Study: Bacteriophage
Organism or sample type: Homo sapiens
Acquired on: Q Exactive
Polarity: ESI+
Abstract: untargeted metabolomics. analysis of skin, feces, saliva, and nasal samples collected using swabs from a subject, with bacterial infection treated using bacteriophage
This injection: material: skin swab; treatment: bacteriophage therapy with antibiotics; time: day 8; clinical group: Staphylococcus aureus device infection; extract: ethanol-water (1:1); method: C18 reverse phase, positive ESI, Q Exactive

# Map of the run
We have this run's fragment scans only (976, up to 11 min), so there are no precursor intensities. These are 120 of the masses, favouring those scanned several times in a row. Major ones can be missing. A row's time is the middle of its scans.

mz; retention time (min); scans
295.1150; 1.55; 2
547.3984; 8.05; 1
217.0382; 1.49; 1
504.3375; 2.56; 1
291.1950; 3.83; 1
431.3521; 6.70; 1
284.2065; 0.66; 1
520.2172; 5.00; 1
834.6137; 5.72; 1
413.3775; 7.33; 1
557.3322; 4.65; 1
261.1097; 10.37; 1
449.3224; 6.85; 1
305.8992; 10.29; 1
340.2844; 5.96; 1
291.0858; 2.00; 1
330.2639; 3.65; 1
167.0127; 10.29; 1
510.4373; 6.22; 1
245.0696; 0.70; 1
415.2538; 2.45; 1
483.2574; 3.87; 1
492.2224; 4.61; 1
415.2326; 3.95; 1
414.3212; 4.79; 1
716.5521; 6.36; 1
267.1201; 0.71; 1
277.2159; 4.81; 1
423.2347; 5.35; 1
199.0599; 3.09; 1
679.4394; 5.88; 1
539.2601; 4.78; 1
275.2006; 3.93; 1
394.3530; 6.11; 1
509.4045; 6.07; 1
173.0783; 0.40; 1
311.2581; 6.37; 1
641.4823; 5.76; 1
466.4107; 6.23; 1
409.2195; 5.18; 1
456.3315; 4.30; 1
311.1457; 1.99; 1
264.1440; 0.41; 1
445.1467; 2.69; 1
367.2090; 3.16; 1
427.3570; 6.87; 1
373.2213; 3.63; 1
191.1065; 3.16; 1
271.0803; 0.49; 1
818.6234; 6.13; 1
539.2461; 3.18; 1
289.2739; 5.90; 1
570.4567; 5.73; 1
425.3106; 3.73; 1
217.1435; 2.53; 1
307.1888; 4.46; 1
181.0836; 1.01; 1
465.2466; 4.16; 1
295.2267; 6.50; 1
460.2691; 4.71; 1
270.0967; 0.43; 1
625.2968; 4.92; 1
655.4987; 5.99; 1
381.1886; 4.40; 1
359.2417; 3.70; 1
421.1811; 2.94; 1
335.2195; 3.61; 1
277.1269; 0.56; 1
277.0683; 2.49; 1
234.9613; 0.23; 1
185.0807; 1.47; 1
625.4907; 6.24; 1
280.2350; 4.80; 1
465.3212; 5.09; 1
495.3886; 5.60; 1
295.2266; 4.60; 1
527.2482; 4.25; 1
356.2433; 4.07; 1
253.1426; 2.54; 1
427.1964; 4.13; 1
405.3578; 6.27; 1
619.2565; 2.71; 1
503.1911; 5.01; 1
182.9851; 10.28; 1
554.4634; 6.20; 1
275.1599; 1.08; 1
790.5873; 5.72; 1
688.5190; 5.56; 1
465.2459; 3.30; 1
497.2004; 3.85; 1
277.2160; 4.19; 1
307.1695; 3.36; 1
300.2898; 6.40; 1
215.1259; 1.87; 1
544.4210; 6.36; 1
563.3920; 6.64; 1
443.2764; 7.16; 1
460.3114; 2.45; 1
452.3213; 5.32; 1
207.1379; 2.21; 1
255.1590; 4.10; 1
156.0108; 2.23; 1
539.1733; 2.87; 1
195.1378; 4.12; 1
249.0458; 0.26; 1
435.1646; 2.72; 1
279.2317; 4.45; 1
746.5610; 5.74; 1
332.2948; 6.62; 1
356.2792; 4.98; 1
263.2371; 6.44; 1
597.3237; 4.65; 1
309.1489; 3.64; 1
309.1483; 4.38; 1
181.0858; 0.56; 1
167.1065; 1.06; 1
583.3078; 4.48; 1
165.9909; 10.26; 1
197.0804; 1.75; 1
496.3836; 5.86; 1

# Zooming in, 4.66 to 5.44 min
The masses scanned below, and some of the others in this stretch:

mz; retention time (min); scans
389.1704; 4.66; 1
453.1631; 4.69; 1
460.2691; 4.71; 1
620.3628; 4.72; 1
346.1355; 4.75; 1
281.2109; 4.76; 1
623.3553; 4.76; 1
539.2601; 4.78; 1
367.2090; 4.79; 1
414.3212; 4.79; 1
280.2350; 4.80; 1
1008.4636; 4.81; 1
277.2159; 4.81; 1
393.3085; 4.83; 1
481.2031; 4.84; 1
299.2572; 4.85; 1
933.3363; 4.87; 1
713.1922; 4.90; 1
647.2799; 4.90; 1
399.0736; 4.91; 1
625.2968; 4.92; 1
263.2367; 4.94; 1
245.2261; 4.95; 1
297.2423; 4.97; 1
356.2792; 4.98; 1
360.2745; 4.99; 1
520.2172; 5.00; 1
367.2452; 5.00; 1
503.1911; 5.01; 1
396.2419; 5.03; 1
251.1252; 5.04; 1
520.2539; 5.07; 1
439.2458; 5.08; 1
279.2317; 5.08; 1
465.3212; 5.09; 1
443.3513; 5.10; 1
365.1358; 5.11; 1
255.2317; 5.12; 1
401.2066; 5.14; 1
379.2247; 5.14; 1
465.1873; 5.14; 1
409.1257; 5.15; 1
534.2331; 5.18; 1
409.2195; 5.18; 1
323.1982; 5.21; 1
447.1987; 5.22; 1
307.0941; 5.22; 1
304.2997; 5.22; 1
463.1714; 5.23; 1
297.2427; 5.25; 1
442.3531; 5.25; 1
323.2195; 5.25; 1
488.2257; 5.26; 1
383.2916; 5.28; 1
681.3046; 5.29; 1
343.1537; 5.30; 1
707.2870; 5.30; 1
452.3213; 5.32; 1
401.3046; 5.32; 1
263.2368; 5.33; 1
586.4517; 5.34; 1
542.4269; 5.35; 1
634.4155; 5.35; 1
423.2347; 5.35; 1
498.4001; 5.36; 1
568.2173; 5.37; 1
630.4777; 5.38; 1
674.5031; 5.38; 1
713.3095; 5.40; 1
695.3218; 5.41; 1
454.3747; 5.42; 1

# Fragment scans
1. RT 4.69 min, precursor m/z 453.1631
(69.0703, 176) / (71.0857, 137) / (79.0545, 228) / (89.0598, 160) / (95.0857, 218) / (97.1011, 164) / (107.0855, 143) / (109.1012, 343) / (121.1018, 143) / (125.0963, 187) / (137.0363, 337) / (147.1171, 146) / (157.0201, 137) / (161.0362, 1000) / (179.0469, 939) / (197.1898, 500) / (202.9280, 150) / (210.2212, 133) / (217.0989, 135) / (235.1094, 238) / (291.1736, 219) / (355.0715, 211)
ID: By mass alone: 147.1171 C11H15+, 125.0963 C8H13O+, 109.1012 C8H13+, 107.0855 C8H11+, 97.1011 C7H13+, 95.0857 C7H11+, 89.0598 C4H9O2+, 79.0545 C6H7+, 71.0857 C5H11+, 69.0703 C5H9+. Commonly read as 89.0598 (polyethylene glycol unit), though other structures fit. No confident formula. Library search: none.

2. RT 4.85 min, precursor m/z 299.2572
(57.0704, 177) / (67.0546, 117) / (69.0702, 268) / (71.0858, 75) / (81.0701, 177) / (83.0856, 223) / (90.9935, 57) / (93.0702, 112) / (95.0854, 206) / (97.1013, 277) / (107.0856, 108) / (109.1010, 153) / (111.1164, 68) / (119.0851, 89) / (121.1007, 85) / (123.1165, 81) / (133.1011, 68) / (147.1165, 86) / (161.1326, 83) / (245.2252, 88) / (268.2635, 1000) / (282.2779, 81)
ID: The ion is C18H35O3+. Confidence 1.00.
Peaks:
- 161.1326 = C12H17+
- 147.1165 = C11H15+
- 133.1011 = C10H13+
- 123.1165 = C9H15+ (loss of C9H20O3)
- 121.1007 = C9H13+
- 119.0851 = C9H11+
- 111.1164 = C8H15+ (loss of C10H20O3)
- 109.1010 = C8H13+ (loss of C10H22O3)
- 107.0856 = C8H11+
- 97.1013 = C7H13+
- 95.0854 = C7H11+
- 93.0702 = C7H9+
- 83.0856 = C6H11+
- 81.0701 = C6H9+
- 71.0858 = C5H11+
- 69.0702 = C5H9+
- 67.0546 = C5H7+
- 57.0704 = C4H9+
Structure candidates for C18H34O3 [M+H]+, most likely first:
- FA 18:1+1O, CCCCCCCCC1OC1CCCCCCCC(=O)O (0.23)
- not listed (0.77)

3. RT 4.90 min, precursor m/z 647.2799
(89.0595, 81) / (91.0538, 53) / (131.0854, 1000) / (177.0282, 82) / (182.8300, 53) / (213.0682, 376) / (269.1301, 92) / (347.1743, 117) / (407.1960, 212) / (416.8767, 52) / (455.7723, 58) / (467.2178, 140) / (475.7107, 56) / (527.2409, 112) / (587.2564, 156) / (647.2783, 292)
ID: Mass differences fit C6H12O6 to 467.2178. By mass alone: 131.0854 C10H11+, 91.0538 C7H7+, 89.0595 C4H9O2+. No confident formula. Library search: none.

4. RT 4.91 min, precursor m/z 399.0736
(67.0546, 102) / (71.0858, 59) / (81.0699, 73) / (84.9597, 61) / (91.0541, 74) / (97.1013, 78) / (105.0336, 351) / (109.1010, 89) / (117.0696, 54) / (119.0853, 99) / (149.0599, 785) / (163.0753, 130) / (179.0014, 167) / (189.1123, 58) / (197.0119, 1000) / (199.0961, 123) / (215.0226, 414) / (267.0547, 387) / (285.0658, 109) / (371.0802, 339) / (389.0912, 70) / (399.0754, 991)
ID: By mass alone: 119.0853 C9H11+, 117.0696 C9H9+, 109.1010 C8H13+, 97.1013 C7H13+, 91.0541 C7H7+, 81.0699 C6H9+, 71.0858 C5H11+, 67.0546 C5H7+. No confident formula. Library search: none.

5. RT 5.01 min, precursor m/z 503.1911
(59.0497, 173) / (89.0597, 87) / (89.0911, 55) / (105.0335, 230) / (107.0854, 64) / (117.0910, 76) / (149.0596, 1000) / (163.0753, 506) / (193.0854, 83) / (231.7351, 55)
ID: Best ion formula, uncertain: C26H31O10+. Confidence 0.83. Likely class: Benzene and substituted derivatives.
Peaks:
- 193.0854 = C11H13O3+
- 163.0753 = C10H11O2+
- 149.0596 = C9H9O2+
- 117.0910 = C6H13O2+
- 107.0854 = C8H11+
- 105.0335 = C7H5O+
- 89.0597 = C4H9O2+
- 59.0497 = C3H7O+

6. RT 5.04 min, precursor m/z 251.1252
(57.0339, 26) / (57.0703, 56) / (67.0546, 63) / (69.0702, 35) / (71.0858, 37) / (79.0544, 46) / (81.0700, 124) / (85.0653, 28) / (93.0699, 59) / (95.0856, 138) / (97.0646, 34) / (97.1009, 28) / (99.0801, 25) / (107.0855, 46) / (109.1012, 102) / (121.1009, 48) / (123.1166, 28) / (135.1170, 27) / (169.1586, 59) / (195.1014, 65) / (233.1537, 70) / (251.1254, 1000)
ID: Likely formula C12H20O4 ([M+Na]+, ion C12H20NaO4+). Confidence 0.88.
Peaks:
- 251.1254 = precursor
- 195.1014 = C11H15O3+
- 135.1170 = C10H15+ (loss of C2H5NaO4)
- 123.1166 = C9H15+ (loss of C3H5NaO4)
- 121.1009 = C9H13+ (loss of C3H7NaO4)
- 109.1012 = C8H13+ (loss of C4H7NaO4)
- 107.0855 = C8H11+ (loss of C4H9NaO4)
- 99.0801 = C6H11O+ (loss of C6H9NaO3)
- 97.1009 = C7H13+ (loss of C5H7NaO4)
- 97.0646 = C6H9O+ (loss of C6H11NaO3)
- 95.0856 = C7H11+ (loss of C5H9NaO4)
- 93.0699 = C7H9+ (loss of C5H11NaO4)
- 85.0653 = C5H9O+ (loss of C7H11NaO3)
- 81.0700 = C6H9+ (loss of C6H11NaO4)
- 79.0544 = C6H7+ (loss of C6H13NaO4)
- 71.0858 = C5H11+ (loss of C7H9NaO4)
- 69.0702 = C5H9+ (loss of C7H11NaO4)
- 67.0546 = C5H7+ (loss of C7H13NaO4)
- 57.0703 = C4H9+ (loss of C8H11NaO4)
- 57.0339 = C3H5O+ (loss of C9H15NaO3)

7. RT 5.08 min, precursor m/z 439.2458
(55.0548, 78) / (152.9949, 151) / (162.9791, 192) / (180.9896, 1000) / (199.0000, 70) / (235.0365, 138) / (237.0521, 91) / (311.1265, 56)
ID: Likely formula C20H39O8P ([M+H]+, ion C20H40O8P+). Confidence 0.79.
Peaks:
- 237.0521 = C8H14O6P+
- 235.0365 = C8H12O6P+
- 199.0000 = C4H8O7P+
- 180.9896 = C4H6O6P+
- 162.9791 = C4H4O5P+
- 152.9949 = C3H6O5P+
- 55.0548 = C4H7+
Structure candidates for C20H39O8P [M+H]+, most likely first:
- CCCCOC(=O)C(CC(=O)OCCCCO)P(=O)(OCCCC)OCCCC (in silico) (0.12)
- CCCCOC(=O)C(CC(=O)OCC(O)CC)P(=O)(OCCCC)OCCCC (in silico) (0.03)
- not listed (0.85)

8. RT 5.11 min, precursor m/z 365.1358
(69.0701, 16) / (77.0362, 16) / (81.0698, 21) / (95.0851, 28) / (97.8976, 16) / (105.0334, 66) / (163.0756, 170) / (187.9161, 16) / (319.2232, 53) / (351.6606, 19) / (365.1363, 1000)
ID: Tentatively Di(propylene glycol) dibenzoate, CC(COCC(C)OC(=O)c1ccccc1)OC(=O)c1ccccc1 (C20H22O5, [M+Na]+). Confidence 0.52.
Peaks:
- 365.1363 = precursor
- 163.0756 = C10H11O2+
- 105.0334 = C7H5O+
- 95.0851 = C7H11+
- 81.0698 = C6H9+
- 69.0701 = C5H9+
Structure candidates for C20H22O5 [M+Na]+, most likely first:
- Di(propylene glycol) dibenzoate, CC(COCC(C)OC(=O)c1ccccc1)OC(=O)c1ccccc1 (0.52)
- 3-(3-benzoyloxypropoxy)propyl benzoate, O=C(OCCCOCCCOC(=O)c1ccccc1)c1ccccc1 (0.07)
- not listed (0.41)

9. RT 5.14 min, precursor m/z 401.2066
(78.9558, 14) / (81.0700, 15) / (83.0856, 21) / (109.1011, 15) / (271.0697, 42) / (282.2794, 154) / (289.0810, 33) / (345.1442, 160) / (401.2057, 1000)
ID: Best ion formula, uncertain: C22H29N2O5+. Another ion of the same compound would help confirm this. Confidence 0.57.
Peaks:
- 401.2057 = precursor
- 345.1442 = C18H21N2O5+ (loss of C4H8)
- 289.0810 = C14H13N2O5+ (loss of C8H16)
- 109.1011 = C8H13+
- 83.0856 = C6H11+
- 81.0700 = C6H9+

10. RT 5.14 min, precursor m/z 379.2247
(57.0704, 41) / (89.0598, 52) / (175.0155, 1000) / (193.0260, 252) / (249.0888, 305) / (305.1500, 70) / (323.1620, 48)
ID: By mass alone: 89.0598 C4H9O2+. Ranked ion formulas (unconfirmed): C18H36O6P+, score 0.15. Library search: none.

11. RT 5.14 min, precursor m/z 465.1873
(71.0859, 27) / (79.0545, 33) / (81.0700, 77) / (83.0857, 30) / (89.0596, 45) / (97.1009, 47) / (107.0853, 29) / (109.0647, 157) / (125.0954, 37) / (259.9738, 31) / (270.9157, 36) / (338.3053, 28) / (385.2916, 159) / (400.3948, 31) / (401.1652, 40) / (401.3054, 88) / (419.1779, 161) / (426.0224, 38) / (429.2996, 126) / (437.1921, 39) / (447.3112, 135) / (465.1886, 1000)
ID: Mass differences fit CO to 437.1921. By mass alone: 109.0647 C7H9O+, 107.0853 C8H11+, 97.1009 C7H13+, 89.0596 C4H9O2+, 83.0857 C6H11+, 81.0700 C6H9+, 79.0545 C6H7+, 71.0859 C5H11+. Commonly read as 89.0596 (polyethylene glycol unit), though other structures fit. No confident formula. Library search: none.

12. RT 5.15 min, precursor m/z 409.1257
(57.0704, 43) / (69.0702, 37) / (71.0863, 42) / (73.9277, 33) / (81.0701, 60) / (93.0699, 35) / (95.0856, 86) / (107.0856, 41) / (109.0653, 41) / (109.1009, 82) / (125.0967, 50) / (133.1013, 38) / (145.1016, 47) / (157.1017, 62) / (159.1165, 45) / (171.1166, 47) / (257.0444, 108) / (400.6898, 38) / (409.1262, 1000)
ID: Best ion formula, uncertain: C21H22NaO7+. A better scan would help confirm this. Confidence 0.80.
Peaks:
- 409.1262 = precursor
- 257.0444 = C14H9O5+ (loss of C7H13NaO2)
- 171.1166 = C13H15+
- 159.1165 = C12H15+
- 157.1017 = C12H13+
- 145.1016 = C11H13+
- 133.1013 = C10H13+
- 125.0967 = C8H13O+
- 109.1009 = C8H13+
- 109.0653 = C7H9O+
- 107.0856 = C8H11+
- 95.0856 = C7H11+
- 93.0699 = C7H9+
- 81.0701 = C6H9+
- 71.0863 = C5H11+
- 69.0702 = C5H9+
- 57.0704 = C4H9+

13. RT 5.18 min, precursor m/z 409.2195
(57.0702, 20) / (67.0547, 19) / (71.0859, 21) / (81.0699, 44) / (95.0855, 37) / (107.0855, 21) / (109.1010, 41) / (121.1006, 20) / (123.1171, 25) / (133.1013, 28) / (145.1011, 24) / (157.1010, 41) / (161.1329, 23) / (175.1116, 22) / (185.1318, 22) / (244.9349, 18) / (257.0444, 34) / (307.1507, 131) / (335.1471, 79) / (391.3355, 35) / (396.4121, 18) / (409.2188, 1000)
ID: Likely formula C20H34O7 ([M+Na]+, ion C20H34NaO7+). Confidence 0.88.
Peaks:
- 409.2188 = precursor
- 335.1471 = C16H24NaO6+ (loss of C4H10O)
- 307.1507 = C15H24NaO5+ (loss of C5H10O2)
- 185.1318 = C14H17+
- 175.1116 = C12H15O+
- 161.1329 = C12H17+
- 157.1010 = C12H13+
- 145.1011 = C11H13+
- 133.1013 = C10H13+
- 123.1171 = C9H15+
- 121.1006 = C9H13+
- 109.1010 = C8H13+
- 107.0855 = C8H11+
- 95.0855 = C7H11+
- 81.0699 = C6H9+
- 71.0859 = C5H11+
- 67.0547 = C5H7+
- 57.0702 = C4H9+

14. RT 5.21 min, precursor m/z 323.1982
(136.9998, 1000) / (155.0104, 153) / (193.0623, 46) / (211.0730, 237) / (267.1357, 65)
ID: [M+H]+ of C15H31O5P, probably butyl 3-dibutoxyphosphorylpropanoate, CCCCOC(=O)CCP(=O)(OCCCC)OCCCC. Confidence 0.73. Likely class: Organic phosphonic acids and derivatives.
Peaks:
- 267.1357 = C11H24O5P+ (loss of C4H8)
- 211.0730 = C7H16O5P+ (loss of C8H16)
- 193.0623 = C7H14O4P+ (loss of C8H18O)
- 155.0104 = C3H8O5P+ (loss of C12H24)
- 136.9998 = C3H6O4P+ (loss of C12H26O)
Structure candidates for C15H31O5P [M+H]+, most likely first:
- butyl 3-dibutoxyphosphorylpropanoate, CCCCOC(=O)CCP(=O)(OCCCC)OCCCC (0.73)
- not listed (0.27)

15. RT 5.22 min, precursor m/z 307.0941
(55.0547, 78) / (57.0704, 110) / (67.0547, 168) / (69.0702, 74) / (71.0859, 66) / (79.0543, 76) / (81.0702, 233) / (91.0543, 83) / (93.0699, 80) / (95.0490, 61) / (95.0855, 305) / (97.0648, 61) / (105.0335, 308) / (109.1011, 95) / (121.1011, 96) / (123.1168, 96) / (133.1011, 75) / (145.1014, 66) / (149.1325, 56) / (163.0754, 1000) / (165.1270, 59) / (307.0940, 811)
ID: Likely formula C17H16O4 ([M+Na]+, ion C17H16NaO4+). Confidence 0.87.
Peaks:
- 307.0940 = precursor
- 163.0754 = C10H11O2+ (loss of C7H5NaO2)
- 145.1014 = C11H13+ (loss of C6H3NaO4)
- 133.1011 = C10H13+ (loss of C7H3NaO4)
- 121.1011 = C9H13+ (loss of C8H3NaO4)
- 105.0335 = C7H5O+
- 97.0648 = C6H9O+
- 95.0855 = C7H11+
- 95.0490 = C6H7O+
- 93.0699 = C7H9+
- 91.0543 = C7H7+
- 81.0702 = C6H9+
- 79.0543 = C6H7+
- 71.0859 = C5H11+
- 69.0702 = C5H9+
- 67.0547 = C5H7+
- 57.0704 = C4H9+
- 55.0547 = C4H7+
Structure candidates for C17H16O4 [M+Na]+, most likely first:
- CC(COC(=O)c1ccccc1)OC(=O)c1ccccc1 (0.47)
- 3-benzoyloxypropyl benzoate, O=C(OCCCOC(=O)c1ccccc1)c1ccccc1 (0.14)
- not listed (0.39)

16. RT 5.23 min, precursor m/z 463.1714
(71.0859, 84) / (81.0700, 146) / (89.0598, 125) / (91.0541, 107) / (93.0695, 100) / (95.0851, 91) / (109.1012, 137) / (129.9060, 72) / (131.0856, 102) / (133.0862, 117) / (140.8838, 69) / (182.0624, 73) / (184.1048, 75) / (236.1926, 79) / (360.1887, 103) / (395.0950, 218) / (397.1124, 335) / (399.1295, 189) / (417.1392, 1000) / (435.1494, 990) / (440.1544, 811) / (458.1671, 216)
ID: By mass alone: 133.0862 C6H13O3+, 131.0856 C10H11+, 109.1012 C8H13+, 95.0851 C7H11+, 93.0695 C7H9+, 91.0541 C7H7+, 89.0598 C4H9O2+, 81.0700 C6H9+, 71.0859 C5H11+. No confident formula. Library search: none.

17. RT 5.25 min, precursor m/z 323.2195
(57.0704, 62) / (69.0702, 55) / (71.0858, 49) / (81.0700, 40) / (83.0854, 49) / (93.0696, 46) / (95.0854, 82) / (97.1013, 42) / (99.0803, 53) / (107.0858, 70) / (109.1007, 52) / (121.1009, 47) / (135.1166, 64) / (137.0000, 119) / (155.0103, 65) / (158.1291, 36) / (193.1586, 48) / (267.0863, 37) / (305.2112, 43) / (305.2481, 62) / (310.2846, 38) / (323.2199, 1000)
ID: Best ion formula, uncertain: C17H32NaO4+. Another ion of the same compound would help confirm this. Confidence 0.65.
Peaks:
- 323.2199 = precursor
- 193.1586 = C13H21O+
- 135.1166 = C10H15+
- 121.1009 = C9H13+
- 109.1007 = C8H13+
- 107.0858 = C8H11+
- 99.0803 = C6H11O+
- 97.1013 = C7H13+
- 95.0854 = C7H11+
- 93.0696 = C7H9+
- 83.0854 = C6H11+
- 81.0700 = C6H9+
- 71.0858 = C5H11+
- 69.0702 = C5H9+
- 57.0704 = C4H9+

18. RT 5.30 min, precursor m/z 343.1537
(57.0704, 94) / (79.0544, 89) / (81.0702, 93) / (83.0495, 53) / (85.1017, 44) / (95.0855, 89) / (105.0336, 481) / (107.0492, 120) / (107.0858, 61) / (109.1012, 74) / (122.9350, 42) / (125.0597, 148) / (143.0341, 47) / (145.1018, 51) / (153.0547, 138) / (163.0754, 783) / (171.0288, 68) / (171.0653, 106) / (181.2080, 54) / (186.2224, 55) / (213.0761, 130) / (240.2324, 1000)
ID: Best ion formula, uncertain: C20H23O5+. Confidence 0.57.
Peaks:
- 213.0761 = C10H13O5+ (loss of C10H10)
- 171.0653 = C8H11O4+ (loss of C12H12O)
- 171.0288 = C7H7O5+ (loss of C13H16)
- 163.0754 = C10H11O2+ (loss of C10H12O3)
- 153.0547 = C8H9O3+ (loss of C12H14O2)
- 145.1018 = C11H13+ (loss of C9H10O5)
- 143.0341 = C6H7O4+
- 125.0597 = C7H9O2+
- 109.1012 = C8H13+
- 107.0858 = C8H11+
- 107.0492 = C7H7O+
- 105.0336 = C7H5O+
- 95.0855 = C7H11+
- 85.1017 = C6H13+
- 83.0495 = C5H7O+
- 81.0702 = C6H9+
- 79.0544 = C6H7+
- 57.0704 = C4H9+

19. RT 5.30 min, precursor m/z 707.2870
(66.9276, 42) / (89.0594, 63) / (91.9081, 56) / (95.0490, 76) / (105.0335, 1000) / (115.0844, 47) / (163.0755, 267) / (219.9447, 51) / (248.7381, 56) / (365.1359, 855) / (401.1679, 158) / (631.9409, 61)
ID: By mass alone: 95.0490 C6H7O+, 89.0594 C4H9O2+. No confident formula. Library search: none.

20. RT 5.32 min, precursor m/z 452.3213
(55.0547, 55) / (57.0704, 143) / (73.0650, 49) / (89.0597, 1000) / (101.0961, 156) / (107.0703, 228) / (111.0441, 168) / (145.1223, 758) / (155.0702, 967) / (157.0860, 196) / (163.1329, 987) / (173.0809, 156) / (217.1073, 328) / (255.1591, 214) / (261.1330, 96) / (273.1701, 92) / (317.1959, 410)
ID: [M+NH4]+ of C22H42O8, probably Bis[2-(2-butoxyethoxy)ethyl] hexandioate, CCCCOCCOCCOC(=O)CCCCC(=O)OCCOCCOCCCC. Confidence 0.71.
Peaks:
- 217.1073 = C10H17O5+
- 173.0809 = C8H13O4+
- 163.1329 = C8H19O3+ (piece *OCCOCCOCCCC)
- 157.0860 = C8H13O3+
- 155.0702 = C8H11O3+
- 145.1223 = C8H17O2+ (piece *CCOCCOCCCC)
- 111.0441 = C6H7O2+
- 107.0703 = C4H11O3+
- 101.0961 = C6H13O+ (piece *CCOCCCC)
- 89.0597 = C4H9O2+
- 73.0650 = C4H9O+ (piece *OCCCC)
- 57.0704 = C4H9+ (piece *CCCC)
- 55.0547 = C4H7+
Structure candidates for C22H42O8 [M+NH4]+, most likely first:
- Bis[2-(2-butoxyethoxy)ethyl] hexandioate, CCCCOCCOCCOC(=O)CCCCC(=O)OCCOCCOCCCC (0.71)
- bis[2-(2-butoxyethoxy)ethyl] 2-propylpropanedioate, CCCCOCCOCCOC(=O)C(CCC)C(=O)OCCOCCOCCCC (0.03)
- not listed (0.26)

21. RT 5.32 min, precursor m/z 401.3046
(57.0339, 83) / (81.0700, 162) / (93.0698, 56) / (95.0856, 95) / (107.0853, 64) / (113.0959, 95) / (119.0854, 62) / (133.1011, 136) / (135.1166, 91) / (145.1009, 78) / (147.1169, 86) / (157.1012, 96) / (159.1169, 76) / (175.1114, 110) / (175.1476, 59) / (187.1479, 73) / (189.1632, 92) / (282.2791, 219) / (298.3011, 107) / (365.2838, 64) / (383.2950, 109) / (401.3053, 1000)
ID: The ion is C26H41O3+. Confidence 0.99. Likely class: Steroids and steroid derivatives.
Peaks:
- 401.3053 = precursor
- 383.2950 = C26H39O2+ (loss of H2O)
- 365.2838 = C26H37O+ (loss of 2 H2O)
- 189.1632 = C14H21+
- 187.1479 = C14H19+
- 175.1476 = C13H19+
- 175.1114 = C12H15O+
- 159.1169 = C12H15+
- 157.1012 = C12H13+
- 147.1169 = C11H15+
- 145.1009 = C11H13+
- 135.1166 = C10H15+
- 133.1011 = C10H13+
- 119.0854 = C9H11+
- 113.0959 = C7H13O+
- 107.0853 = C8H11+
- 95.0856 = C7H11+
- 93.0698 = C7H9+
- 81.0700 = C6H9+
- 57.0339 = C3H5O+
Structure candidates for C26H40O3 [M+H]+, most likely first:
- Inecalcitol, CC(CC#CC(C)(C)O)C1CCC2C(=CC=C3CC(O)CC(O)C3)CCCC21C (0.10)
- CCC(=O)CCC(C)C1CCC2C3C(=O)C=C4CC(O)CCC4(C)C3CCC12C (in silico) (0.06)
- CCC(=O)CCC(C)C1CCC2C3CCC4=CC(=O)CCC4(C)C3(O)CCC12C (0.05)
- not listed (0.79)

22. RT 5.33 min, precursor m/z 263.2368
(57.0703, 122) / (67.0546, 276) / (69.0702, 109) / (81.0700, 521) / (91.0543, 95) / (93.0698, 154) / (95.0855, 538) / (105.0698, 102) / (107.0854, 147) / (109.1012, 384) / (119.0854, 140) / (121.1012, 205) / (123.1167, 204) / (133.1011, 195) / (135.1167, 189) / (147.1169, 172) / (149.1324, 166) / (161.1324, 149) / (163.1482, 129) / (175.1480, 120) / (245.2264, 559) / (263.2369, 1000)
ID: The ion is C18H31O+. Confidence 1.00. Likely class: Fatty Acyls.
Peaks:
- 263.2369 = precursor
- 245.2264 = C18H29+ (loss of H2O)
- 175.1480 = C13H19+ (loss of C5H12O)
- 163.1482 = C12H19+ (loss of C6H12O)
- 161.1324 = C12H17+ (loss of C6H14O)
- 149.1324 = C11H17+ (loss of C7H14O)
- 147.1169 = C11H15+ (loss of C7H16O)
- 135.1167 = C10H15+ (loss of C8H16O)
- 133.1011 = C10H13+ (loss of C8H18O)
- 123.1167 = C9H15+ (loss of C9H16O)
- 121.1012 = C9H13+ (loss of C9H18O)
- 119.0854 = C9H11+ (loss of C9H20O)
- 109.1012 = C8H13+ (loss of C10H18O)
- 107.0854 = C8H11+ (loss of C10H20O)
- 105.0698 = C8H9+ (loss of C10H22O)
- 95.0855 = C7H11+ (loss of C11H20O)
- 93.0698 = C7H9+ (loss of C11H22O)
- 91.0543 = C7H7+ (loss of C11H24O)
- 81.0700 = C6H9+ (loss of C12H22O)
- 69.0702 = C5H9+ (loss of C13H22O)
- 67.0546 = C5H7+ (loss of C13H24O)
- 57.0703 = C4H9+

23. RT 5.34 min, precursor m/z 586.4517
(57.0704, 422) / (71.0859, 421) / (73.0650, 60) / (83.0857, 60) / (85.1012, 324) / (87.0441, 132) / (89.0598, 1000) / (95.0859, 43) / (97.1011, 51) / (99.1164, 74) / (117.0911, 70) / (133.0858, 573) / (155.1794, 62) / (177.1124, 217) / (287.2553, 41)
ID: [M+NH4]+ of C29H60O10; a weak lead is CCCCCCCCCCCOCCOCCOCCOCCOCCOCCOCCOCCOCCO or something close to it. Confidence 0.61. Likely class: Organooxygen compounds.
Peaks:
- 177.1124 = C8H17O4+
- 155.1794 = C11H23+
- 133.0858 = C6H13O3+
- 117.0911 = C6H13O2+
- 99.1164 = C7H15+
- 97.1011 = C7H13+
- 95.0859 = C7H11+
- 89.0598 = C4H9O2+
- 87.0441 = C4H7O2+
- 85.1012 = C6H13+
- 83.0857 = C6H11+
- 73.0650 = C4H9O+
- 71.0859 = C5H11+
- 57.0704 = C4H9+

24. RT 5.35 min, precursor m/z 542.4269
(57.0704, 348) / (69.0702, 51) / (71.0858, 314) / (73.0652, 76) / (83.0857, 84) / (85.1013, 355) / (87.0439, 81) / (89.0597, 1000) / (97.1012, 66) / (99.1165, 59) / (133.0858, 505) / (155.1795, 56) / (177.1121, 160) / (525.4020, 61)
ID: [M+NH4]+ of C27H56O9; a weak lead is CCCCCCCCCCCOCCOCCOCCOCCOCCOCCOCCOCCO or something close to it. Confidence 0.60. Likely class: Organooxygen compounds.
Peaks:
- 177.1121 = C8H17O4+
- 155.1795 = C11H23+
- 133.0858 = C6H13O3+
- 99.1165 = C7H15+
- 97.1012 = C7H13+
- 89.0597 = C4H9O2+
- 87.0439 = C4H7O2+
- 85.1013 = C6H13+
- 83.0857 = C6H11+
- 73.0652 = C4H9O+
- 71.0858 = C5H11+
- 69.0702 = C5H9+
- 57.0704 = C4H9+

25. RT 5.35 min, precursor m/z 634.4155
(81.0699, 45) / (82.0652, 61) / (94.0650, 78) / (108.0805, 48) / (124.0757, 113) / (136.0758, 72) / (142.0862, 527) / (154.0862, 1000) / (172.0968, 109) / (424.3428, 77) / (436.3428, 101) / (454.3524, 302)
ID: Mass differences fit C6H12O6 to 454.3524. Ranked ion formulas (unconfirmed): C32H60NO11+, score 0.78. If C32H60NO11+: fragment formulas: 454.3524 C26H48NO5+, 436.3428 C26H46NO4+, 424.3428 C25H46NO4+, 172.0968 C8H14NO3+, 154.0862 C8H12NO2+, 81.0699 C6H9+. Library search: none.

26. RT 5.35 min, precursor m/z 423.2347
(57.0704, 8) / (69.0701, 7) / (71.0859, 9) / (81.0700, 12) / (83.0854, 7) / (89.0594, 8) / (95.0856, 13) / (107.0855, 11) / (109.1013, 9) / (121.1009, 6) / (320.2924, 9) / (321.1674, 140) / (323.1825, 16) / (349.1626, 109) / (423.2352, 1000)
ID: Likely formula C21H36O7 ([M+Na]+, ion C21H36NaO7+). Confidence 0.73.
Peaks:
- 423.2352 = precursor
- 349.1626 = C17H26NaO6+ (loss of C4H10O)
- 323.1825 = C16H28NaO5+ (loss of C5H8O2)
- 321.1674 = C16H26NaO5+ (loss of C5H10O2)
- 121.1009 = C9H13+
- 109.1013 = C8H13+
- 107.0855 = C8H11+
- 95.0856 = C7H11+
- 89.0594 = C4H9O2+
- 83.0854 = C6H11+
- 81.0700 = C6H9+
- 71.0859 = C5H11+
- 69.0701 = C5H9+
- 57.0704 = C4H9+

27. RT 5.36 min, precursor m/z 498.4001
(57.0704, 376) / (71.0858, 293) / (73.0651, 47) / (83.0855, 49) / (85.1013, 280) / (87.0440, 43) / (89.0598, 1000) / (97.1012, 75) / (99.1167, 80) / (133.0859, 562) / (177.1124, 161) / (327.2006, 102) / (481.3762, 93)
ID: [M+NH4]+ of C25H52O8; a weak lead is CCCCCCCCCCCOCCOCCOCCOCCOCCOCCOCCO or something close to it. Confidence 0.69.
Peaks:
- 327.2006 = C14H31O8+ (loss of C11H25N)
- 177.1124 = C8H17O4+
- 133.0859 = C6H13O3+
- 99.1167 = C7H15+
- 97.1012 = C7H13+
- 89.0598 = C4H9O2+
- 87.0440 = C4H7O2+
- 85.1013 = C6H13+
- 83.0855 = C6H11+
- 73.0651 = C4H9O+
- 71.0858 = C5H11+
- 57.0704 = C4H9+

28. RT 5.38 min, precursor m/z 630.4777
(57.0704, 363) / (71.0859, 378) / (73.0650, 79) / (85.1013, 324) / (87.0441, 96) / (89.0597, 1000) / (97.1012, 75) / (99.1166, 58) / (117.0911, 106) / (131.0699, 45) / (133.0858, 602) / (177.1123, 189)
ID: [M+NH4]+ of C31H64O11; a weak lead is CCCCCCCCCCCOCCOCCOCCOCCOCCOCCOCCOCCOCCOCCO or something close to it. Confidence 0.61. Likely class: Organooxygen compounds.
Peaks:
- 177.1123 = C8H17O4+
- 133.0858 = C6H13O3+
- 131.0699 = C6H11O3+
- 117.0911 = C6H13O2+
- 99.1166 = C7H15+
- 97.1012 = C7H13+
- 89.0597 = C4H9O2+
- 87.0441 = C4H7O2+
- 85.1013 = C6H13+
- 73.0650 = C4H9O+
- 71.0859 = C5H11+
- 57.0704 = C4H9+

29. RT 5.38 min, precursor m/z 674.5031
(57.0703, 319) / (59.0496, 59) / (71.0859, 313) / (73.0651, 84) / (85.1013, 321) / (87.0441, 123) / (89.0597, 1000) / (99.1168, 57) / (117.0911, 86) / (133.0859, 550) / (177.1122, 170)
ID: [M+NH4]+ of C33H68O12; a weak lead is CCCCCCCCCCCOCCOCCOCCOCCOCCOCCOCCOCCOCCOCCOCCO or something close to it. Confidence 0.66.
Peaks:
- 177.1122 = C8H17O4+
- 133.0859 = C6H13O3+
- 117.0911 = C6H13O2+
- 99.1168 = C7H15+
- 89.0597 = C4H9O2+
- 87.0441 = C4H7O2+
- 85.1013 = C6H13+
- 73.0651 = C4H9O+
- 71.0859 = C5H11+
- 59.0496 = C3H7O+
- 57.0703 = C4H9+

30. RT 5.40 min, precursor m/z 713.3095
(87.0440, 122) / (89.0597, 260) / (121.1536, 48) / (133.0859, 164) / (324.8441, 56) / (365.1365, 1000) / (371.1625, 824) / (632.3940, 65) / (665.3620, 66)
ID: By mass alone: 133.0859 C6H13O3+, 89.0597 C4H9O2+, 87.0440 C4H7O2+. Commonly read as 133.0859 (polyethylene glycol unit), 89.0597 (polyethylene glycol unit), though other structures fit. No confident formula. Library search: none.

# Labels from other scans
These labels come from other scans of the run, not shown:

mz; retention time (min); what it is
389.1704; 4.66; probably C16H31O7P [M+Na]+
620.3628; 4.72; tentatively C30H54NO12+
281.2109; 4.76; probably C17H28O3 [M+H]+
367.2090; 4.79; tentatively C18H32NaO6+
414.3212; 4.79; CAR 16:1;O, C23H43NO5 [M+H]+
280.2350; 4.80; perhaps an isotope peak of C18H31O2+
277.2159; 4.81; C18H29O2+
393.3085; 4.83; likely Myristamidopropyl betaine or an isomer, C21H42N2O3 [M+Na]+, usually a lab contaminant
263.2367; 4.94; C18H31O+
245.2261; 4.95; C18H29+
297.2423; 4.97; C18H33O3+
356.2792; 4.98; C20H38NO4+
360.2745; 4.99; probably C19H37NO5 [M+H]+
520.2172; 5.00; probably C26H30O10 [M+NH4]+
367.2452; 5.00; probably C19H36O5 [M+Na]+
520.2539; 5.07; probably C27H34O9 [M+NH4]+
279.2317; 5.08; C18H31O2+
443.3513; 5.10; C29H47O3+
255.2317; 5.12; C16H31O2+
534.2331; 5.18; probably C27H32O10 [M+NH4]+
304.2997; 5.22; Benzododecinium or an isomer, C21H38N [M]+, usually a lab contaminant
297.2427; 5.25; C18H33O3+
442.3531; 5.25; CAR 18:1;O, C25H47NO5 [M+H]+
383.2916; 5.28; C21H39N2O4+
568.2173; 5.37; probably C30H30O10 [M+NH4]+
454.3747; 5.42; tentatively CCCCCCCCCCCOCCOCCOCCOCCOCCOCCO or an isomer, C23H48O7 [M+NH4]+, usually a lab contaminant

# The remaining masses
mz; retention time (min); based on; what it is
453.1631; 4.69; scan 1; unknown
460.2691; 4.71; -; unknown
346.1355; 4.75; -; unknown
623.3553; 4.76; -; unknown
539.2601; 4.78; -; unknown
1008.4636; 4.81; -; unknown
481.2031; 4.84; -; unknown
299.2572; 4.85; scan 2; C18H35O3+
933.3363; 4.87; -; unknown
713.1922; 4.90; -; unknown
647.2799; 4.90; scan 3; unknown
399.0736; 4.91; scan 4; unknown
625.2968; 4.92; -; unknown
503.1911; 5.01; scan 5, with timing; probably [M+H]+ of the molecule that gives 520.2172 (C26H30O10)
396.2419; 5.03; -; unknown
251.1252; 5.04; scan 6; probably C12H20O4 [M+Na]+
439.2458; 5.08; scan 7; probably C20H39O8P [M+H]+
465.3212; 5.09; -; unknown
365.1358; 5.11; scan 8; tentatively Di(propylene glycol) dibenzoate, C20H22O5 [M+Na]+, usually a lab contaminant
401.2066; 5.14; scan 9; tentatively C22H29N2O5+
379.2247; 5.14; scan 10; unknown
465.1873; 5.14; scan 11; unknown
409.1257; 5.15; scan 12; tentatively C21H22NaO7+
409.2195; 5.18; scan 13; probably C20H34O7 [M+Na]+
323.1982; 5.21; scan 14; likely butyl 3-dibutoxyphosphorylpropanoate, C15H31O5P [M+H]+, usually a lab contaminant
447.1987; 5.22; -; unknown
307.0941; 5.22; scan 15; probably C17H16O4 [M+Na]+
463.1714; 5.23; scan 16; unknown
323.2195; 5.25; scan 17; tentatively C17H32NaO4+
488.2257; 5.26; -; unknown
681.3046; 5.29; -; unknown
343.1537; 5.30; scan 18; tentatively C20H23O5+
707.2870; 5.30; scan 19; unknown
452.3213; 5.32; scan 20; likely Bis[2-(2-butoxyethoxy)ethyl] hexandioate, C22H42O8 [M+NH4]+, usually a lab contaminant
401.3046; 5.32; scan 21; C26H41O3+
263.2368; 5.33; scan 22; C18H31O+
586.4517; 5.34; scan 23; tentatively CCCCCCCCCCCOCCOCCOCCOCCOCCOCCOCCOCCOCCO or an isomer, C29H60O10 [M+NH4]+, usually a lab contaminant
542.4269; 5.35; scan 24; tentatively CCCCCCCCCCCOCCOCCOCCOCCOCCOCCOCCOCCO or an isomer, C27H56O9 [M+NH4]+, usually a lab contaminant
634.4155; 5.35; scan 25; unknown
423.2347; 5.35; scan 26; probably C21H36O7 [M+Na]+
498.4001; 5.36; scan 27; tentatively CCCCCCCCCCCOCCOCCOCCOCCOCCOCCOCCO or an isomer, C25H52O8 [M+NH4]+, usually a lab contaminant
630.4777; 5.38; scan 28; tentatively CCCCCCCCCCCOCCOCCOCCOCCOCCOCCOCCOCCOCCOCCO or an isomer, C31H64O11 [M+NH4]+, usually a lab contaminant
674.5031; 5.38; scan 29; tentatively CCCCCCCCCCCOCCOCCOCCOCCOCCOCCOCCOCCOCCOCCOCCO or an isomer, C33H68O12 [M+NH4]+, usually a lab contaminant
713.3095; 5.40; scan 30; unknown
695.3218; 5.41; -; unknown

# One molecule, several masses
- At 5.00 min, 2 masses probably come from one molecule, C26H30O10: 520.2172 [M+NH4]+ and 503.1911 [M+H]+.